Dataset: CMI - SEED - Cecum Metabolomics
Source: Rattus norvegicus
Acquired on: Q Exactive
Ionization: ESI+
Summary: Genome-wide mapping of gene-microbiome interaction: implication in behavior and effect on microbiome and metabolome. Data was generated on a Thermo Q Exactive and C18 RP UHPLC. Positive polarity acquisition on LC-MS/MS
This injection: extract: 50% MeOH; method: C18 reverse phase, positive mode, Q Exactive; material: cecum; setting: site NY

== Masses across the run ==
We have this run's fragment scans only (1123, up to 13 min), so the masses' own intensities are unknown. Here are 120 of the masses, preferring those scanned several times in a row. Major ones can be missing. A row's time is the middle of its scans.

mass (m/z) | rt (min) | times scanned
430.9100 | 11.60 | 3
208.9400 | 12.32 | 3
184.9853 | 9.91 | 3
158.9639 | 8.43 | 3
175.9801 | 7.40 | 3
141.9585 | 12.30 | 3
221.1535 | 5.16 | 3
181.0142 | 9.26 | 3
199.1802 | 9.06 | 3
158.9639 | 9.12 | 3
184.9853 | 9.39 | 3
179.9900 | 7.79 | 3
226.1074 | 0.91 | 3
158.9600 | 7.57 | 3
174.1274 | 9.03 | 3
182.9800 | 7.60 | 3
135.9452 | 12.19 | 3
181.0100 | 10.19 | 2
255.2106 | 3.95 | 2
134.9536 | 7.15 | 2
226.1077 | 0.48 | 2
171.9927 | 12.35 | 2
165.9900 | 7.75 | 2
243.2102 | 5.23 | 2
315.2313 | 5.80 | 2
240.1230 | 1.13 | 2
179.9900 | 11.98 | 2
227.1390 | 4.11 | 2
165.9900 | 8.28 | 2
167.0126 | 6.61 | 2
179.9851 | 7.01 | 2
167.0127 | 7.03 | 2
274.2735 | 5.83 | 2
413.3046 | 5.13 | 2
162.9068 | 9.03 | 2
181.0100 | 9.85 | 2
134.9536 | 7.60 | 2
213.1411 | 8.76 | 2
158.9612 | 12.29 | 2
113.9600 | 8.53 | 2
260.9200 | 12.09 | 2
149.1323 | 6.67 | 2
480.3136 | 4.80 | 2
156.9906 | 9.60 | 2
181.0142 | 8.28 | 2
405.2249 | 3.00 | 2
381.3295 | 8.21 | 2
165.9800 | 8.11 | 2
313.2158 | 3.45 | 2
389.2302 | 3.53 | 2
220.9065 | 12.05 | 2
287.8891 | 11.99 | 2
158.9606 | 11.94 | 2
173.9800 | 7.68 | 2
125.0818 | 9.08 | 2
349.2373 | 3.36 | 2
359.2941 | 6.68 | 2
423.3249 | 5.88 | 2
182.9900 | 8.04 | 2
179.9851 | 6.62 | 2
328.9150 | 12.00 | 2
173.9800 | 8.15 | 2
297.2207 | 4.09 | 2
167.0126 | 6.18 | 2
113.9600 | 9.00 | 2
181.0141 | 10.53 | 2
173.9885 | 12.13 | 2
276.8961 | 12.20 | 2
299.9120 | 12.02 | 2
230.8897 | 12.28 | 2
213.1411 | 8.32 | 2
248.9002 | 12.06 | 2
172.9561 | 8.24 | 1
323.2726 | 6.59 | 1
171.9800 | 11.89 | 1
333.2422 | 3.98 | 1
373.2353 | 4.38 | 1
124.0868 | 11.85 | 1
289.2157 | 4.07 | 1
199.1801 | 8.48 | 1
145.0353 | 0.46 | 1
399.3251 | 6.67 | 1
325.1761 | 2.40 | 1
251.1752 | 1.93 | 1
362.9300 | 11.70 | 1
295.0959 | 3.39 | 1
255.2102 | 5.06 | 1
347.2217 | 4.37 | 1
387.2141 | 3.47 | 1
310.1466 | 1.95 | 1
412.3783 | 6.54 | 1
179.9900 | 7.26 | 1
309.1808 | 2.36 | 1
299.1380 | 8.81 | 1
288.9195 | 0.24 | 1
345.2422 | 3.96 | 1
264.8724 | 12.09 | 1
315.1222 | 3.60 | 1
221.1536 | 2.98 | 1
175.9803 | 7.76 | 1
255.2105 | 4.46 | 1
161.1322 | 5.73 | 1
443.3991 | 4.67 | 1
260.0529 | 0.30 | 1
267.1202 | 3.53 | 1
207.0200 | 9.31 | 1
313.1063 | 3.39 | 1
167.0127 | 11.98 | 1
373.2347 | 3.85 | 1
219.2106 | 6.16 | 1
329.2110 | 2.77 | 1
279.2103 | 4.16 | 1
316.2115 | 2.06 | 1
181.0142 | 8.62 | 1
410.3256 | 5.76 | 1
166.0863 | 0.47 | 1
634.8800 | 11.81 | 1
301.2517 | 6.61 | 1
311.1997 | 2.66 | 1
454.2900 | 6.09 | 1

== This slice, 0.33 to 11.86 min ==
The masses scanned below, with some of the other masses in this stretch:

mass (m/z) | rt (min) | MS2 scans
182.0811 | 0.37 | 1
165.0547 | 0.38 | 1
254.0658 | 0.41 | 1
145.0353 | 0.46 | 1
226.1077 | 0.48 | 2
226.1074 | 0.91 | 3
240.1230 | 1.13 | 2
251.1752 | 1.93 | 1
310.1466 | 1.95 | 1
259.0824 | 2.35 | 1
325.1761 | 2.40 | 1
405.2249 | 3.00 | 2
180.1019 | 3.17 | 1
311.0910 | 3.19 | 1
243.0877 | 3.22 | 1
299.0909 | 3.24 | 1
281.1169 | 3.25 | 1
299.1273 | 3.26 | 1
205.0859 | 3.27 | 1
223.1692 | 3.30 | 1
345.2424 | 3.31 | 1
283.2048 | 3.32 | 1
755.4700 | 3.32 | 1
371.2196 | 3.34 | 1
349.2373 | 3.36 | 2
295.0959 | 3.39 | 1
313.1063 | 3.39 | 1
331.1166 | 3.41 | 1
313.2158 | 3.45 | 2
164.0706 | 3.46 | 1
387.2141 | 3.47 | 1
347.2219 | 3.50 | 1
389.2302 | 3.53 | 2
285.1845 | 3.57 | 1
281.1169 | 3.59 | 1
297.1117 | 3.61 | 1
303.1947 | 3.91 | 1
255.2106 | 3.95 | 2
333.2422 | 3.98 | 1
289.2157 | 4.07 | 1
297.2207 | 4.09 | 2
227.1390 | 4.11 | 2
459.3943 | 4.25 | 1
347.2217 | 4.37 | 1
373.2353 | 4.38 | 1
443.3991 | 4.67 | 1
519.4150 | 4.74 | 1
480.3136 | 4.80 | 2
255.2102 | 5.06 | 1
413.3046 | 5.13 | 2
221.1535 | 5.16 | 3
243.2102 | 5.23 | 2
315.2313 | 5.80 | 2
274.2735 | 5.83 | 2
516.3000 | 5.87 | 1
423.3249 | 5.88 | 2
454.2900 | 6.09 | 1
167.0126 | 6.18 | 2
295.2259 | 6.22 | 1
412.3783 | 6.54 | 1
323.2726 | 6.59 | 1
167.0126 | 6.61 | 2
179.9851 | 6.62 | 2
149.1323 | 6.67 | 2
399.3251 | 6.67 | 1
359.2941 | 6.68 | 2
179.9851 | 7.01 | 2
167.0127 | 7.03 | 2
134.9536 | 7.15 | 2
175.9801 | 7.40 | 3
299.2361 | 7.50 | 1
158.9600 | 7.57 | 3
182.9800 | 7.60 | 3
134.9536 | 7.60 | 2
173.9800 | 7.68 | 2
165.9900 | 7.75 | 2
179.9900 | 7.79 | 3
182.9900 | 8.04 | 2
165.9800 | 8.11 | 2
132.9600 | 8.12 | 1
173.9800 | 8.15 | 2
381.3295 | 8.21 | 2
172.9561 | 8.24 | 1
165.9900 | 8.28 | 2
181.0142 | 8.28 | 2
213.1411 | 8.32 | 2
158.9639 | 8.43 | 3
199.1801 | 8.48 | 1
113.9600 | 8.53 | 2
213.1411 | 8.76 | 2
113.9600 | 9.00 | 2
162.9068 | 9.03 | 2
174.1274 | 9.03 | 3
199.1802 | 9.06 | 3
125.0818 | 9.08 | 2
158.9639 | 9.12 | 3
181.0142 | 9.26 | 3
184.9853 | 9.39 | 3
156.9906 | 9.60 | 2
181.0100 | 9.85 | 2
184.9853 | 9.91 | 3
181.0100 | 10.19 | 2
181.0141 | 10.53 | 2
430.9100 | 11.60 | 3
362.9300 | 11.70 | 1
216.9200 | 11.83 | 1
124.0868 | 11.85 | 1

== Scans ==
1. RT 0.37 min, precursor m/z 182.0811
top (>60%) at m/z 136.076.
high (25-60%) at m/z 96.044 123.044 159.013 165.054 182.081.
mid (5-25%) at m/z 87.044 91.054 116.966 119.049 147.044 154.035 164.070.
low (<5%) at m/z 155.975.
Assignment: Likely Tyrosine, NC(Cc1ccc(O)cc1)C(=O)O (C9H11NO3, [M+H]+). Class: Carboxylic acids and derivatives.
Peaks: m/z 87.044 C4H7O2+ (C5H5NO lost); m/z 91.054 C7H7+ benzyl/tropylium; m/z 96.044 C5H6NO+ (C4H6O2 lost); m/z 119.049 C8H7O+ (CH5NO2 lost); m/z 123.044 C7H7O2+ (C2H5NO lost); m/z 136.076 C8H10NO+ tyrosine immonium; m/z 147.044 C9H7O2+ (H2O + NH3 lost); m/z 164.070 C9H10NO2+ (H2O lost); m/z 165.054 C9H9O3+ (NH3 lost); m/z 182.081 precursor
Candidates for C9H11NO3 [M+H]+, with the chance of each: Tyrosine, NC(Cc1ccc(O)cc1)C(=O)O, p=0.85; other, p=0.15

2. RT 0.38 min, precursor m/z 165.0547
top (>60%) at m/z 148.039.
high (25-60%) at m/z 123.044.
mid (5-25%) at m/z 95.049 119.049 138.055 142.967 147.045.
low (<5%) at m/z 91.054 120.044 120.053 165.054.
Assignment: Elutes with scan 1, and the two masses fit one molecule, C9H11NO3, as [M+H]+ there and [M+H-NH3]+ here. So this ion is probably C9H9O3+.

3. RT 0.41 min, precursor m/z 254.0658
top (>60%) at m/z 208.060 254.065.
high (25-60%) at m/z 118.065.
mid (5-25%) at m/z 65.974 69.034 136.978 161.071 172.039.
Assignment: Tentative composition C11H12NO6+.
Peaks: m/z 69.034 C4H5O+; m/z 118.065 C8H8N+; m/z 172.039 C10H6NO2+; m/z 208.060 C10H10NO4+ (CH2O2 lost); m/z 254.065 precursor
Candidates for C11H11NO6 [M+H]+, with the chance of each: 2-[bis(carboxymethyl)amino]benzoic acid, O=C(O)CN(CC(=O)O)c1ccccc1C(=O)O, p=0.16; other, p=0.84

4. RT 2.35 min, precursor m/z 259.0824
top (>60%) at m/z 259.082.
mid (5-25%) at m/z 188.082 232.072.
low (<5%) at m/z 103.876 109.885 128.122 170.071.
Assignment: C12H11N4O3+; most likely C12H10N4O3 as [M+H]+. No structure assigned. Class: Pteridines and derivatives.
Peaks: m/z 170.071 C10H8N3+ (C2H3NO3 lost); m/z 188.082 C10H10N3O+ (C2HNO2 lost); m/z 232.072 C11H10N3O3+ (HCN lost); m/z 259.082 precursor
Candidates for C12H10N4O3 [M+H]+, with the chance of each: 8-methoxy-7-methyl-1H-benzo[g]pteridine-2,4-dione, COc1cc2nc3[nH]c(=O)[nH]c(=O)c3nc2cc1C, p=0.09; 11-hydroxylumichrome, Cc1cc2nc3[nH]c(=O)[nH]c(=O)c3nc2cc1CO, p=0.07; other, p=0.84

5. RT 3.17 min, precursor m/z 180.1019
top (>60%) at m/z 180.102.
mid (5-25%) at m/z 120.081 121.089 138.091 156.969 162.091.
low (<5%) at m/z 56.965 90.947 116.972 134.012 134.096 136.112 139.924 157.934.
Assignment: Composition C10H14NO2+; not identified further.
Peaks: m/z 120.081 C8H10N+ (C2H4O2 lost); m/z 121.089 C8H11N+•; m/z 134.096 C9H12N+ (CH2O2 lost); m/z 136.112 C9H14N+ (CO2 lost); m/z 138.091 C8H12NO+ (C2H2O lost); m/z 162.091 C10H12NO+ (H2O lost); m/z 180.102 precursor

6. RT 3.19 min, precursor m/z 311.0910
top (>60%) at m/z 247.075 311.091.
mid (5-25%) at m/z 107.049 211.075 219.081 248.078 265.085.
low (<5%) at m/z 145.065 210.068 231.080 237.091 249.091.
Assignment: C18H15O5+; most likely C18H14O5 as [M+H]+. No structure assigned.
Peaks: m/z 107.049 C7H7O+; m/z 145.065 C10H9O+; m/z 211.075 C14H11O2+; m/z 219.081 C16H11O+ (C2H4O4 lost); m/z 237.091 C16H13O2+ (C2H2O3 lost); m/z 247.075 C17H11O2+ (CH2O2 + H2O lost); m/z 265.085 C17H13O3+ (CH2O2 lost); m/z 311.091 precursor

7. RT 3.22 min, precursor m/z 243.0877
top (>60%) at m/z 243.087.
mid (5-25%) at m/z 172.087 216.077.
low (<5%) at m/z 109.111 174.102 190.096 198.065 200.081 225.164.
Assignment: [M+H]+, C12H10N4O2, Cc1cc2nc3nc(O)nc(O)c3nc2cc1C, lumichrome [level 2]. Belongs to Organoheterocyclic compounds > Pteridines and derivatives.
Peaks: m/z 172.087 C10H10N3+ (C2HNO2 lost); m/z 198.065 C11H8N3O+ (CH3NO lost); m/z 200.081 C11H10N3O+ (HNCO lost); m/z 216.077 C11H10N3O2+ (HCN lost); m/z 243.087 precursor

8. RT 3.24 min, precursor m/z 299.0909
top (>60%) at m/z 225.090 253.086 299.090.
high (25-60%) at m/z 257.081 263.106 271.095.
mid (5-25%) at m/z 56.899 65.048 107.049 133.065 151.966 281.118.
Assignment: Composition C17H15O5+; not identified further.
Peaks: m/z 107.049 C7H7O+; m/z 133.065 C9H9O+; m/z 225.090 C15H13O2+ (C2H2O3 lost); m/z 253.086 C16H13O3+ (CH2O2 lost); m/z 257.081 C15H13O4+ (C2H2O lost); m/z 271.095 C16H15O4+ (CO lost); m/z 299.090 precursor

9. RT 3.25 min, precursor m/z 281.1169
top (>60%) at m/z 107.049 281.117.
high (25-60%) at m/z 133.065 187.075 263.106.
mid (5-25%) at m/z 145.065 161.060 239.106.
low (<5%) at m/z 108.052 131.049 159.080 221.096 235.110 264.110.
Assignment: Composition C18H17O3+; not identified further.
Peaks: m/z 107.049 C7H7O+; m/z 133.065 C9H9O+; m/z 145.065 C10H9O+; m/z 159.080 C11H11O+; m/z 161.060 C10H9O2+; m/z 187.075 C12H11O2+ (C6H6O lost); m/z 221.096 C16H13O+ (C2H4O2 lost); m/z 239.106 C16H15O2+ (C2H2O lost); m/z 263.106 C18H15O2+ (H2O lost); m/z 281.117 precursor

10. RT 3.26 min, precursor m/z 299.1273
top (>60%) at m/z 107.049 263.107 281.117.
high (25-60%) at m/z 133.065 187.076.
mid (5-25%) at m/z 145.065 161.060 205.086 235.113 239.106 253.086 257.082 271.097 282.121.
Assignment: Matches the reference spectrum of Enterolactone. Formula C18H18O4, ion [M+H]+, structure c1ccc(O)cc1CC1COC(=O)C1Cc1cccc(O)c1. Belongs to Furanoid lignans.
Peaks: m/z 107.049 C7H7O+ (piece *Cc1cccc(O)c1); m/z 133.065 C9H9O+; m/z 145.065 C10H9O+; m/z 161.060 C10H9O2+; m/z 187.076 C12H11O2+; m/z 205.086 C12H13O3+ (C6H6O lost); m/z 239.106 C16H15O2+ (C2H4O2 lost); m/z 263.107 C18H15O2+ (2 H2O lost); m/z 281.117 C18H17O3+ (H2O lost)

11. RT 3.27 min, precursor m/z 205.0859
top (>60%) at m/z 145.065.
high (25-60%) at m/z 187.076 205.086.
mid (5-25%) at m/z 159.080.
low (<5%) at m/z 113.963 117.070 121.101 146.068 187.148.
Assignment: Composition C12H13O3+; not identified further.
Peaks: m/z 145.065 C10H9O+ (C2H4O2 lost); m/z 159.080 C11H11O+ (CH2O2 lost); m/z 187.076 C12H11O2+ (H2O lost); m/z 205.086 precursor

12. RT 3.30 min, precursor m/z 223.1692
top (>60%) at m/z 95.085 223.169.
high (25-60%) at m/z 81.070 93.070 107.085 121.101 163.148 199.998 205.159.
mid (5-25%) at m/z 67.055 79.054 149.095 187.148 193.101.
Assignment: Composition C14H23O2+; not identified further.
Peaks: m/z 67.055 C5H7+; m/z 79.054 C6H7+; m/z 81.070 C6H9+; m/z 93.070 C7H9+; m/z 95.085 C7H11+; m/z 107.085 C8H11+; m/z 121.101 C9H13+; m/z 149.095 C10H13O+ (C4H10O lost); m/z 163.148 C12H19+ (C2H4O2 lost); m/z 187.148 C14H19+ (2 H2O lost); m/z 205.159 C14H21O+ (H2O lost); m/z 223.169 precursor

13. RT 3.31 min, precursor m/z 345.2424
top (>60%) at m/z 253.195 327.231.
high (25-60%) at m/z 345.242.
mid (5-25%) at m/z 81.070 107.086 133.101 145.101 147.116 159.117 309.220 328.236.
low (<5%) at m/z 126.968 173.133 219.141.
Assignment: Composition C22H33O3+; not identified further. Class: Steroids and steroid derivatives.
Peaks: m/z 81.070 C6H9+; m/z 107.086 C8H11+; m/z 133.101 C10H13+; m/z 145.101 C11H13+; m/z 147.116 C11H15+; m/z 159.117 C12H15+; m/z 173.133 C13H17+; m/z 253.195 C19H25+ (C3H8O3 lost); m/z 327.231 C22H31O2+ (H2O lost); m/z 345.242 precursor

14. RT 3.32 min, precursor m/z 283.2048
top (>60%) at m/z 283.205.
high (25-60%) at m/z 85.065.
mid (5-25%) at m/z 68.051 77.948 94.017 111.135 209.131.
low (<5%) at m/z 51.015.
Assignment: Tentative composition C20H27O+.
Peaks: m/z 85.065 C5H9O+; m/z 209.131 C16H17+ (C4H10O lost); m/z 283.205 precursor

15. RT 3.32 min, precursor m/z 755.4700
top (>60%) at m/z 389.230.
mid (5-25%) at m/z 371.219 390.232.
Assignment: Composition C42H68NaO10+; not identified further. Class: Fatty Acyls.
Peaks: m/z 371.219 C21H32NaO4+; m/z 389.230 C21H34NaO5+

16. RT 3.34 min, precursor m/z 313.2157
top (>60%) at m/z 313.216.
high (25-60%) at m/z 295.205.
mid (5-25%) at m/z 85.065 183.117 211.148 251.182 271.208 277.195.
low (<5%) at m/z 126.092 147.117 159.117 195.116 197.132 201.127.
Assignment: Composition C21H29O2+; not identified further. Class: Steroids and steroid derivatives.
Peaks: m/z 85.065 C5H9O+; m/z 147.117 C11H15+; m/z 159.117 C12H15+; m/z 183.117 C14H15+; m/z 195.116 C15H15+; m/z 197.132 C15H17+; m/z 201.127 C14H17O+; m/z 211.148 C16H19+; m/z 277.195 C21H25+ (2 H2O lost); m/z 295.205 C21H27O+ (H2O lost); m/z 313.216 precursor

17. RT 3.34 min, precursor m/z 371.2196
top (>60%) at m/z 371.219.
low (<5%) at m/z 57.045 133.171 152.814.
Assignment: Tentative composition C21H32NaO4+. This ion alone may not settle the call.

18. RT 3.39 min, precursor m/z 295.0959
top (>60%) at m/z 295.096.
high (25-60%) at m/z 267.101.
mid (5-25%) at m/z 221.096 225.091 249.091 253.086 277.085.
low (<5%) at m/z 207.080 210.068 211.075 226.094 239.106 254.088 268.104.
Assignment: Composition C18H15O4+; not identified further.
Peaks: m/z 207.080 C15H11O+ (C3H4O3 lost); m/z 211.075 C14H11O2+ (C4H4O2 lost); m/z 221.096 C16H13O+ (C2H2O3 lost); m/z 225.091 C15H13O2+ (C3H2O2 lost); m/z 239.106 C16H15O2+ (C2O2 lost); m/z 249.091 C17H13O2+ (CH2O2 lost); m/z 253.086 C16H13O3+ (C2H2O lost); m/z 267.101 C17H15O3+ (CO lost); m/z 277.085 C18H13O3+ (H2O lost); m/z 295.096 precursor

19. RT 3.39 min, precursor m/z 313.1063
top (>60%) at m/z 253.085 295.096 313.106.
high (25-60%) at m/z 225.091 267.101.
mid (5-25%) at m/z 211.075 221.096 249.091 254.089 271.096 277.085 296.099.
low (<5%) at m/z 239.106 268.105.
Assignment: C18H17O5+; most likely C18H16O5 as [M+H]+. No structure assigned.
Peaks: m/z 211.075 C14H11O2+; m/z 221.096 C16H13O+ (C2H4O4 lost); m/z 225.091 C15H13O2+ (C3H4O3 lost); m/z 239.106 C16H15O2+ (C2H2O3 lost); m/z 249.091 C17H13O2+ (CH2O2 + H2O lost); m/z 253.085 C16H13O3+ (C2H4O2 lost); m/z 267.101 C17H15O3+ (CH2O2 lost); m/z 271.096 C16H15O4+ (C2H2O lost); m/z 277.085 C18H13O3+ (2 H2O lost); m/z 295.096 C18H15O4+ (H2O lost); m/z 313.106 precursor

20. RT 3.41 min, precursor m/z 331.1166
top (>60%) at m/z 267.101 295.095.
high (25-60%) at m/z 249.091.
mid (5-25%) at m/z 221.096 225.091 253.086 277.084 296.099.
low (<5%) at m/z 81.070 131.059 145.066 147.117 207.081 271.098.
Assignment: C18H19O6+; most likely C18H18O6 as [M+H]+. No structure assigned.
Peaks: m/z 81.070 C6H9+; m/z 221.096 C16H13O+; m/z 225.091 C15H13O2+; m/z 249.091 C17H13O2+; m/z 253.086 C16H13O3+ (C2H6O3 lost); m/z 267.101 C17H15O3+ (CH2O2 + H2O lost); m/z 295.095 C18H15O4+ (2 H2O lost)
Candidates for C18H18O6 [M+H]+, with the chance of each: O=C(O)CCc1ccc(O)c(-c2cc(CCC(=O)O)ccc2O)c1, p=0.26; O=C(O)CCc1ccc(Oc2cc(CCC(=O)O)ccc2O)cc1, p=0.08; other, p=0.66

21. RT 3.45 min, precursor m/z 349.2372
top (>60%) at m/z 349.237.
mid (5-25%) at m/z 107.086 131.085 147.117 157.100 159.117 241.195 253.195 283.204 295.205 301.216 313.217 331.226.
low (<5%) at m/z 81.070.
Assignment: [M+H]+ of C21H32O4; best candidate, uncertain: Alfadolone, CC12CC(=O)C3C(CCC4CC(O)CCC43C)C1CCC2C(=O)CO. Class: Steroids and steroid derivatives.
Peaks: m/z 81.070 C6H9+; m/z 107.086 C8H11+; m/z 131.085 C10H11+; m/z 147.117 C11H15+; m/z 157.100 C12H13+; m/z 159.117 C12H15+; m/z 241.195 C18H25+; m/z 253.195 C19H25+; m/z 283.204 C20H27O+; m/z 295.205 C21H27O+ (3 H2O lost); m/z 301.216 C20H29O2+ (CH4O2 lost); m/z 313.217 C21H29O2+ (2 H2O lost); m/z 331.226 C21H31O3+ (H2O lost); m/z 349.237 precursor
Candidates for C21H32O4 [M+H]+, with the chance of each: Alfadolone, CC12CC(=O)C3C(CCC4CC(O)CCC43C)C1CCC2C(=O)CO, p=0.61; CC(=O)C1(O)CCC2C3CCC4CC(O)CCC4(C)C3C(=O)CC21C, p=0.07; CC12CCCCC1CCC1C2C2CC3(C(O)O2)C(C(=O)CO)CCC13, p=0.05; CC12CCC(O)CC1CCC1C2C(=O)CC2(C)C1CCC(=O)C2(C)O, p=0.04; other, p=0.23

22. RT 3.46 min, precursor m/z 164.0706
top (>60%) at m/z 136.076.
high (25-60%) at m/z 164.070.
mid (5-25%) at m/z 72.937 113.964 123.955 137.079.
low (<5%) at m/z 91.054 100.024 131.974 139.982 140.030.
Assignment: Composition C9H10NO2+; not identified further.
Peaks: m/z 136.076 C8H10NO+ (CO lost); m/z 164.070 precursor
Candidates for C9H11NO3 [M+H-H2O]+, with the chance of each: Tyrosine, NC(Cc1ccc(O)cc1)C(=O)O, p=0.15; 2-(2-imino-6-oxocyclohexylidene)propanoic acid, CC(C(=O)O)=C1C(=N)CCCC1=O, p=0.05; CC(=O)c1c(CO)cnc(C)c1O, p=0.04; 3-Hydroxyphenylalanine, NC(Cc1cccc(O)c1)C(=O)O, p=0.03; other, p=0.73

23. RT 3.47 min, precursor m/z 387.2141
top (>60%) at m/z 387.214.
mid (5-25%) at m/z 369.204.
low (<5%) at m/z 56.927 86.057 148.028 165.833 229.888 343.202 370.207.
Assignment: Composition C21H32NaO5+; not identified further.
Peaks: m/z 369.204 C21H30NaO4+ (H2O lost); m/z 387.214 precursor
Candidates for C21H32O5 [M+Na]+, with the chance of each: CCC=CCC(O)C=CC1C(O)CC2OC(=CCCCCC(=O)O)CC21, p=0.11; brassicicene F, COCC1(O)CCC2C1=CC1C(=C(C(C)C)C(=O)C1(C)O)CC(O)C2C, p=0.03; other, p=0.86

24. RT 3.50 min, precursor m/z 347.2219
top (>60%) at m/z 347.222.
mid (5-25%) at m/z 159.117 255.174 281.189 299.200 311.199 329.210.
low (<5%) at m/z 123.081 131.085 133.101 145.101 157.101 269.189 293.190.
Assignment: Composition C21H31O4+; not identified further.
Peaks: m/z 123.081 C8H11O+; m/z 131.085 C10H11+; m/z 133.101 C10H13+; m/z 145.101 C11H13+; m/z 157.101 C12H13+; m/z 159.117 C12H15+; m/z 255.174 C18H23O+ (C3H8O3 lost); m/z 269.189 C19H25O+ (C2H6O3 lost); m/z 281.189 C20H25O+; m/z 293.190 C21H25O+ (3 H2O lost); m/z 299.200 C20H27O2+ (CH4O2 lost); m/z 329.210 C21H29O3+ (H2O lost); m/z 347.222 precursor

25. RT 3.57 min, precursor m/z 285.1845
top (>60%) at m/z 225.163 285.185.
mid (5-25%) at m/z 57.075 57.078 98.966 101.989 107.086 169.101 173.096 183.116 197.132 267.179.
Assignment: Composition C19H25O2+; not identified further.
Peaks: m/z 107.086 C8H11+; m/z 169.101 C13H13+; m/z 173.096 C12H13O+; m/z 183.116 C14H15+; m/z 197.132 C15H17+ (C4H8O2 lost); m/z 225.163 C17H21+ (C2H4O2 lost); m/z 285.185 precursor

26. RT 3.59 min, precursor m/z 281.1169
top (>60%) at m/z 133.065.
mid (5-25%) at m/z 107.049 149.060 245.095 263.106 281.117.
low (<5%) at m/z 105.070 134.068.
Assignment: Composition C18H17O3+; not identified further. Class: Furanoid lignans.
Peaks: m/z 107.049 C7H7O+; m/z 133.065 C9H9O+; m/z 149.060 C9H9O2+; m/z 245.095 C18H13O+ (2 H2O lost); m/z 263.106 C18H15O2+ (H2O lost); m/z 281.117 precursor

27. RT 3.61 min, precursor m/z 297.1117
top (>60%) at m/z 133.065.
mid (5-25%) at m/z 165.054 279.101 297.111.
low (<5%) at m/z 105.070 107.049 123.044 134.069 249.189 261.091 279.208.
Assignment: Composition C18H17O4+; not identified further.
Peaks: m/z 133.065 C9H9O+; m/z 165.054 C9H9O3+; m/z 279.101 C18H15O3+ (H2O lost); m/z 297.111 precursor

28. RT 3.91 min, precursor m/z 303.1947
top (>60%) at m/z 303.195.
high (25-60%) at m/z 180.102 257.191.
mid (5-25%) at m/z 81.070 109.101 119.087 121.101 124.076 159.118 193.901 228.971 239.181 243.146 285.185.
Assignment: Composition C19H27O3+; not identified further. This ion alone may not settle the call.

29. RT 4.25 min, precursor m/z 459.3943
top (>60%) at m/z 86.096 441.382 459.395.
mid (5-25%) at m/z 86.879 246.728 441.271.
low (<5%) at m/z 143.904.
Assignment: Tentative composition C29H51N2O2+.
Peaks: m/z 86.096 C5H12N+; m/z 441.382 C29H49N2O+ (H2O lost); m/z 459.395 precursor

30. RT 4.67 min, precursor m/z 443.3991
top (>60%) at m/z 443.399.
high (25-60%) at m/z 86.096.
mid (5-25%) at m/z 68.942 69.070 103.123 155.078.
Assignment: Composition C29H51N2O+; not identified further. Class: Steroids and steroid derivatives.
Peaks: m/z 69.070 C5H9+; m/z 86.096 C5H12N+; m/z 103.123 C5H15N2+; m/z 443.399 precursor
Candidates, with the chance of each: CC(CCC(=O)NCCCCCN)C1CCC2C3CCC4CC(O)CCC4(C)C3CCC12C as [M+H-H2O]+ (in silico), p=0.06; CCCC1CN(C(=O)CC(C=C(C)CCC=C(C)C)CC=C(C)CCC=C(C)C)CCN1 as [M+H]+, p=0.04; other, p=0.90

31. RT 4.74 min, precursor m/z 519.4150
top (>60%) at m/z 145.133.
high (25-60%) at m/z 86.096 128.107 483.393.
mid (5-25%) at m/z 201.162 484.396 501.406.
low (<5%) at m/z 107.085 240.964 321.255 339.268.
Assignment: C31H55N2O4+; most likely C31H54N2O4 as [M+H]+. No structure assigned. Class: Steroids and steroid derivatives.
Peaks: m/z 86.096 C5H12N+; m/z 128.107 C7H14NO+; m/z 145.133 C7H17N2O+; m/z 483.393 C31H51N2O2+ (2 H2O lost); m/z 501.406 C31H53N2O3+ (H2O lost)
Candidates for C31H54N2O4 [M+H]+, with the chance of each: CC(=O)NCCCCCNC(=O)CCC(C)C1CCC2C3CCC4CC(O)CCC4(C)C3CC(O)C12C (in silico), p=0.20; CC(=O)NCCCCCNC(=O)CCC(C)C1CCC2C3CC(O)C4CC(O)CCC4(C)C3CCC12C (in silico), p=0.04; other, p=0.76

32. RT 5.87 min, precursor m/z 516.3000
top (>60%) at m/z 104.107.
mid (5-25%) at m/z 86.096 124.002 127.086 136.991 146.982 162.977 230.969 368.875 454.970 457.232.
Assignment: Tentative composition C26H46NO7S+. The call may need more than this one scan.
Peaks: m/z 86.096 C5H12N+; m/z 104.107 C5H14NO+

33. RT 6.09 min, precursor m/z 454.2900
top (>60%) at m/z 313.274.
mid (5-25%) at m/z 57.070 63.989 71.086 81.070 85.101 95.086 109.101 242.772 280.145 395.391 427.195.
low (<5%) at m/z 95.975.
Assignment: Composition C21H45NO7P+; not identified further. Class: Glycerophospholipids.
Peaks: m/z 57.070 C4H9+; m/z 71.086 C5H11+; m/z 81.070 C6H9+; m/z 85.101 C6H13+; m/z 95.086 C7H11+; m/z 109.101 C8H13+; m/z 313.274 C19H37O3+

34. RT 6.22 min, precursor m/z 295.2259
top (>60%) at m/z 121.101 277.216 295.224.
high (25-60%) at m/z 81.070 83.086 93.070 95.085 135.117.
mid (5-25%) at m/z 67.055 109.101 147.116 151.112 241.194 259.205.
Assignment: Level 3: C18H30O3 | [M+H]+ | FA 18:3;O or isomer. Class: fatty acid.
Peaks: m/z 67.055 C5H7+; m/z 81.070 C6H9+; m/z 83.086 C6H11+; m/z 93.070 C7H9+; m/z 95.085 C7H11+; m/z 109.101 C8H13+; m/z 121.101 C9H13+; m/z 135.117 C10H15+; m/z 147.116 C11H15+; m/z 151.112 C10H15O+; m/z 277.216 C18H29O2+ (H2O lost); m/z 295.224 precursor

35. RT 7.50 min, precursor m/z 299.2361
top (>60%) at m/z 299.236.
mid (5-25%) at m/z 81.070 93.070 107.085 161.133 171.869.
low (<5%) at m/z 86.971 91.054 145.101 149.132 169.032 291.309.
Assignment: C21H31O+; most likely C21H30O as [M+H]+. No structure assigned.
Peaks: m/z 81.070 C6H9+; m/z 91.054 C7H7+; m/z 93.070 C7H9+; m/z 107.085 C8H11+; m/z 145.101 C11H13+; m/z 149.132 C11H17+; m/z 299.236 precursor
Candidates, with the chance of each: C#CC1CCC2C3CC=C4CCC(O)CC4(C)C3CCC12C as [M+H]+, p=0.09; 5beta-pregnan-3,20-dione, CC(=O)C1CCC2C3CCC4CC(=O)CCC4(C)C3CCC12C as [M+H-H2O]+, p=0.06; CC12C=CCC=C1CCC1C2CCC2(C)C(CC=O)CCC12 as [M+H]+, p=0.05; other, p=0.80

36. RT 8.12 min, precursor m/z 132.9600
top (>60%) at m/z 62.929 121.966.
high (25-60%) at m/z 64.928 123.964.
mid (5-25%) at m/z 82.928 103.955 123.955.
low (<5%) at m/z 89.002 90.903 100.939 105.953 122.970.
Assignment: Likely inorganic or metal-containing ion.

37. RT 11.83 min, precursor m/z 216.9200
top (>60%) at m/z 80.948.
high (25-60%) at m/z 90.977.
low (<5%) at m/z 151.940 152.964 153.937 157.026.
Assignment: Likely inorganic or metal-containing ion.

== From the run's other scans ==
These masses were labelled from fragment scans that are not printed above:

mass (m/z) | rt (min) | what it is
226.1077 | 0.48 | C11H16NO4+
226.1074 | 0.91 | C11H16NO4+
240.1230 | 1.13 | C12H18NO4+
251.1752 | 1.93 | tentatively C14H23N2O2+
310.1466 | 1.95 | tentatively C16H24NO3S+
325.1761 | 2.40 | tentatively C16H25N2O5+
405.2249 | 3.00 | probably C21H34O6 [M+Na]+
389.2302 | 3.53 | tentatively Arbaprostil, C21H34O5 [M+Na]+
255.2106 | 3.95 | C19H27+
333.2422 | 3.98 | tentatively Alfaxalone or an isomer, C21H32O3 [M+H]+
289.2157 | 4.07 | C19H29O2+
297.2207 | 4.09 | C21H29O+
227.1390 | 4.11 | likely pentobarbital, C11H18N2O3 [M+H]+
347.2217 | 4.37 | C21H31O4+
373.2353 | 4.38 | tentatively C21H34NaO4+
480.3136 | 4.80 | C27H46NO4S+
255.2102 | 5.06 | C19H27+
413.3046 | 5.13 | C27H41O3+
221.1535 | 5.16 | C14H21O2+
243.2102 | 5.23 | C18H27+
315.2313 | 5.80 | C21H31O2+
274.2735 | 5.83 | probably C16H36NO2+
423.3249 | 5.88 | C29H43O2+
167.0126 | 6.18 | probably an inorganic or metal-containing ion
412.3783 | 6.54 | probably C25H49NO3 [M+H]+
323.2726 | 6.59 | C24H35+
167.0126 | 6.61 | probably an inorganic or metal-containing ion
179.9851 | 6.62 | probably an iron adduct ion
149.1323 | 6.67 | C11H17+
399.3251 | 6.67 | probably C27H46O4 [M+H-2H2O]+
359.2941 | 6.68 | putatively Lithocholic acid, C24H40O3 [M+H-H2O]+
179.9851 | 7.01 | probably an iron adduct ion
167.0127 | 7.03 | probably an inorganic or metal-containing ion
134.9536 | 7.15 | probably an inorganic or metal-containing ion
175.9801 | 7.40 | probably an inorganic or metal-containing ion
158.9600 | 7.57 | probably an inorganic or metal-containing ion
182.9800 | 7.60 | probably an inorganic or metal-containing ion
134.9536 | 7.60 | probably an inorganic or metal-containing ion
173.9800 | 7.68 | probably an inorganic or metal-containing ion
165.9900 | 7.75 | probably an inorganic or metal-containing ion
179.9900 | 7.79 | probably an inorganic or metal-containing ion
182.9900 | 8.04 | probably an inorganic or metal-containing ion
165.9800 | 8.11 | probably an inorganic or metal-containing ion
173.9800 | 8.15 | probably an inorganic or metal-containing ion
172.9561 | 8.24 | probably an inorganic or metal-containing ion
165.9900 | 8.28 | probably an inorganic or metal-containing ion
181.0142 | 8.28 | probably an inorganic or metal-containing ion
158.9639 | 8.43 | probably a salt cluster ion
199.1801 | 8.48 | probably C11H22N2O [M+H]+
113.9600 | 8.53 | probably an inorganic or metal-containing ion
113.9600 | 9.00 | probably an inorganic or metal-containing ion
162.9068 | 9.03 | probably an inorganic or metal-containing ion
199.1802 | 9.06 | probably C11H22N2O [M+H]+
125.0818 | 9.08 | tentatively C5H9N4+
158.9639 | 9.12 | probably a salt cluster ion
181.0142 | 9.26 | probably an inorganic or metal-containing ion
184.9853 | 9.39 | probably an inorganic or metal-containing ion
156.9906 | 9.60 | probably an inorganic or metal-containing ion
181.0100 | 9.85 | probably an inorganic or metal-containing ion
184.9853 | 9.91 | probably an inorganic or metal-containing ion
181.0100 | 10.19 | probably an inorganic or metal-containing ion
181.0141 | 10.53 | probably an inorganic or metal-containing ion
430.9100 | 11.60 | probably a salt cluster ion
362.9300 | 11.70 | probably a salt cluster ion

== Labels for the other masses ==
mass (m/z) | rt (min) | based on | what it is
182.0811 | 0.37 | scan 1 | likely Tyrosine, C9H11NO3 [M+H]+
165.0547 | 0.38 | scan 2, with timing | probably [M+H-NH3]+ of the molecule that gives 182.0811 (likely Tyrosine)
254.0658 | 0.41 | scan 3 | tentatively C11H12NO6+
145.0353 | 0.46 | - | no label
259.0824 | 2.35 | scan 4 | probably C12H10N4O3 [M+H]+
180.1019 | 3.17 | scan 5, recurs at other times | C10H14NO2+ (perhaps background, or a peak's tail)
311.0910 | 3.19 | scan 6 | probably C18H14O5 [M+H]+
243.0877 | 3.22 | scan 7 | putatively lumichrome, C12H10N4O2 [M+H]+
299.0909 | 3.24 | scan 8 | C17H15O5+
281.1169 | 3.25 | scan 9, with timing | probably [M+H-H2O]+ of the molecule that gives 299.1273 (putatively Enterolactone)
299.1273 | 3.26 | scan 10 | putatively Enterolactone, C18H18O4 [M+H]+
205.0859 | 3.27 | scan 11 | C12H13O3+
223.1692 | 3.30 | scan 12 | C14H23O2+
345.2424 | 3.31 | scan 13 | C22H33O3+
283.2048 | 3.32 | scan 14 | tentatively C20H27O+
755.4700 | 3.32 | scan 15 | C42H68NaO10+
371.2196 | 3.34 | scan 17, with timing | probably [M+Na]+ of the molecule that gives 349.2373 (tentatively Alfadolone)
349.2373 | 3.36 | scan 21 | tentatively Alfadolone, C21H32O4 [M+H]+
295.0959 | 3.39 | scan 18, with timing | probably [M+H-2H2O]+ of the molecule that gives 331.1166 (C18H18O6)
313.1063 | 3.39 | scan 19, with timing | probably [M+H-H2O]+ of the molecule that gives 331.1166 (C18H18O6)
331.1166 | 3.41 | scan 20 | probably C18H18O6 [M+H]+
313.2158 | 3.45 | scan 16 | C21H29O2+
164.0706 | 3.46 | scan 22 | C9H10NO2+
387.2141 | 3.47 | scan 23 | C21H32NaO5+
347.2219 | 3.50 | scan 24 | C21H31O4+
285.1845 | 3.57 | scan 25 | C19H25O2+
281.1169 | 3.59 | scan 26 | C18H17O3+
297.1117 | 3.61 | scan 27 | C18H17O4+
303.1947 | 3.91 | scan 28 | probably C19H27O3+
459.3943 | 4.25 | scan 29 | tentatively C29H51N2O2+
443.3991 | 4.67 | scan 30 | C29H51N2O+
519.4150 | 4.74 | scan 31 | probably C31H54N2O4 [M+H]+
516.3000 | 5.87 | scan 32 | tentatively C26H46NO7S+
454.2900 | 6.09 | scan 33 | C21H45NO7P+
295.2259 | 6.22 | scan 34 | tentatively FA 18:3;O or an isomer, C18H30O3 [M+H]+
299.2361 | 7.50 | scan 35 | probably C21H30O [M+H]+
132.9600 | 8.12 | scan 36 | probably an inorganic or metal-containing ion
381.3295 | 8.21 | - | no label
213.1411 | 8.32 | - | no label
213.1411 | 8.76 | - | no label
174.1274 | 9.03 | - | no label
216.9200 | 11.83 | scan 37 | probably an inorganic or metal-containing ion
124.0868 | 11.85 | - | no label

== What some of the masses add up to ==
- At 0.37 min, 2 masses probably come from one molecule, likely Tyrosine (C9H11NO3): 182.0811 [M+H]+ and 165.0547 [M+H-NH3]+.
- At 3.26 min, 2 masses probably come from one molecule, putatively Enterolactone (C18H18O4): 299.1273 [M+H]+ and 281.1169 [M+H-H2O]+.
- At 3.36 min, 2 masses probably come from one molecule, tentatively Alfadolone (C21H32O4): 349.2373 [M+H]+ and 371.2196 [M+Na]+.
- At 3.41 min, 3 masses probably come from one molecule, C18H18O6: 331.1166 [M+H]+, 313.1063 [M+H-H2O]+ and 295.0959 [M+H-2H2O]+.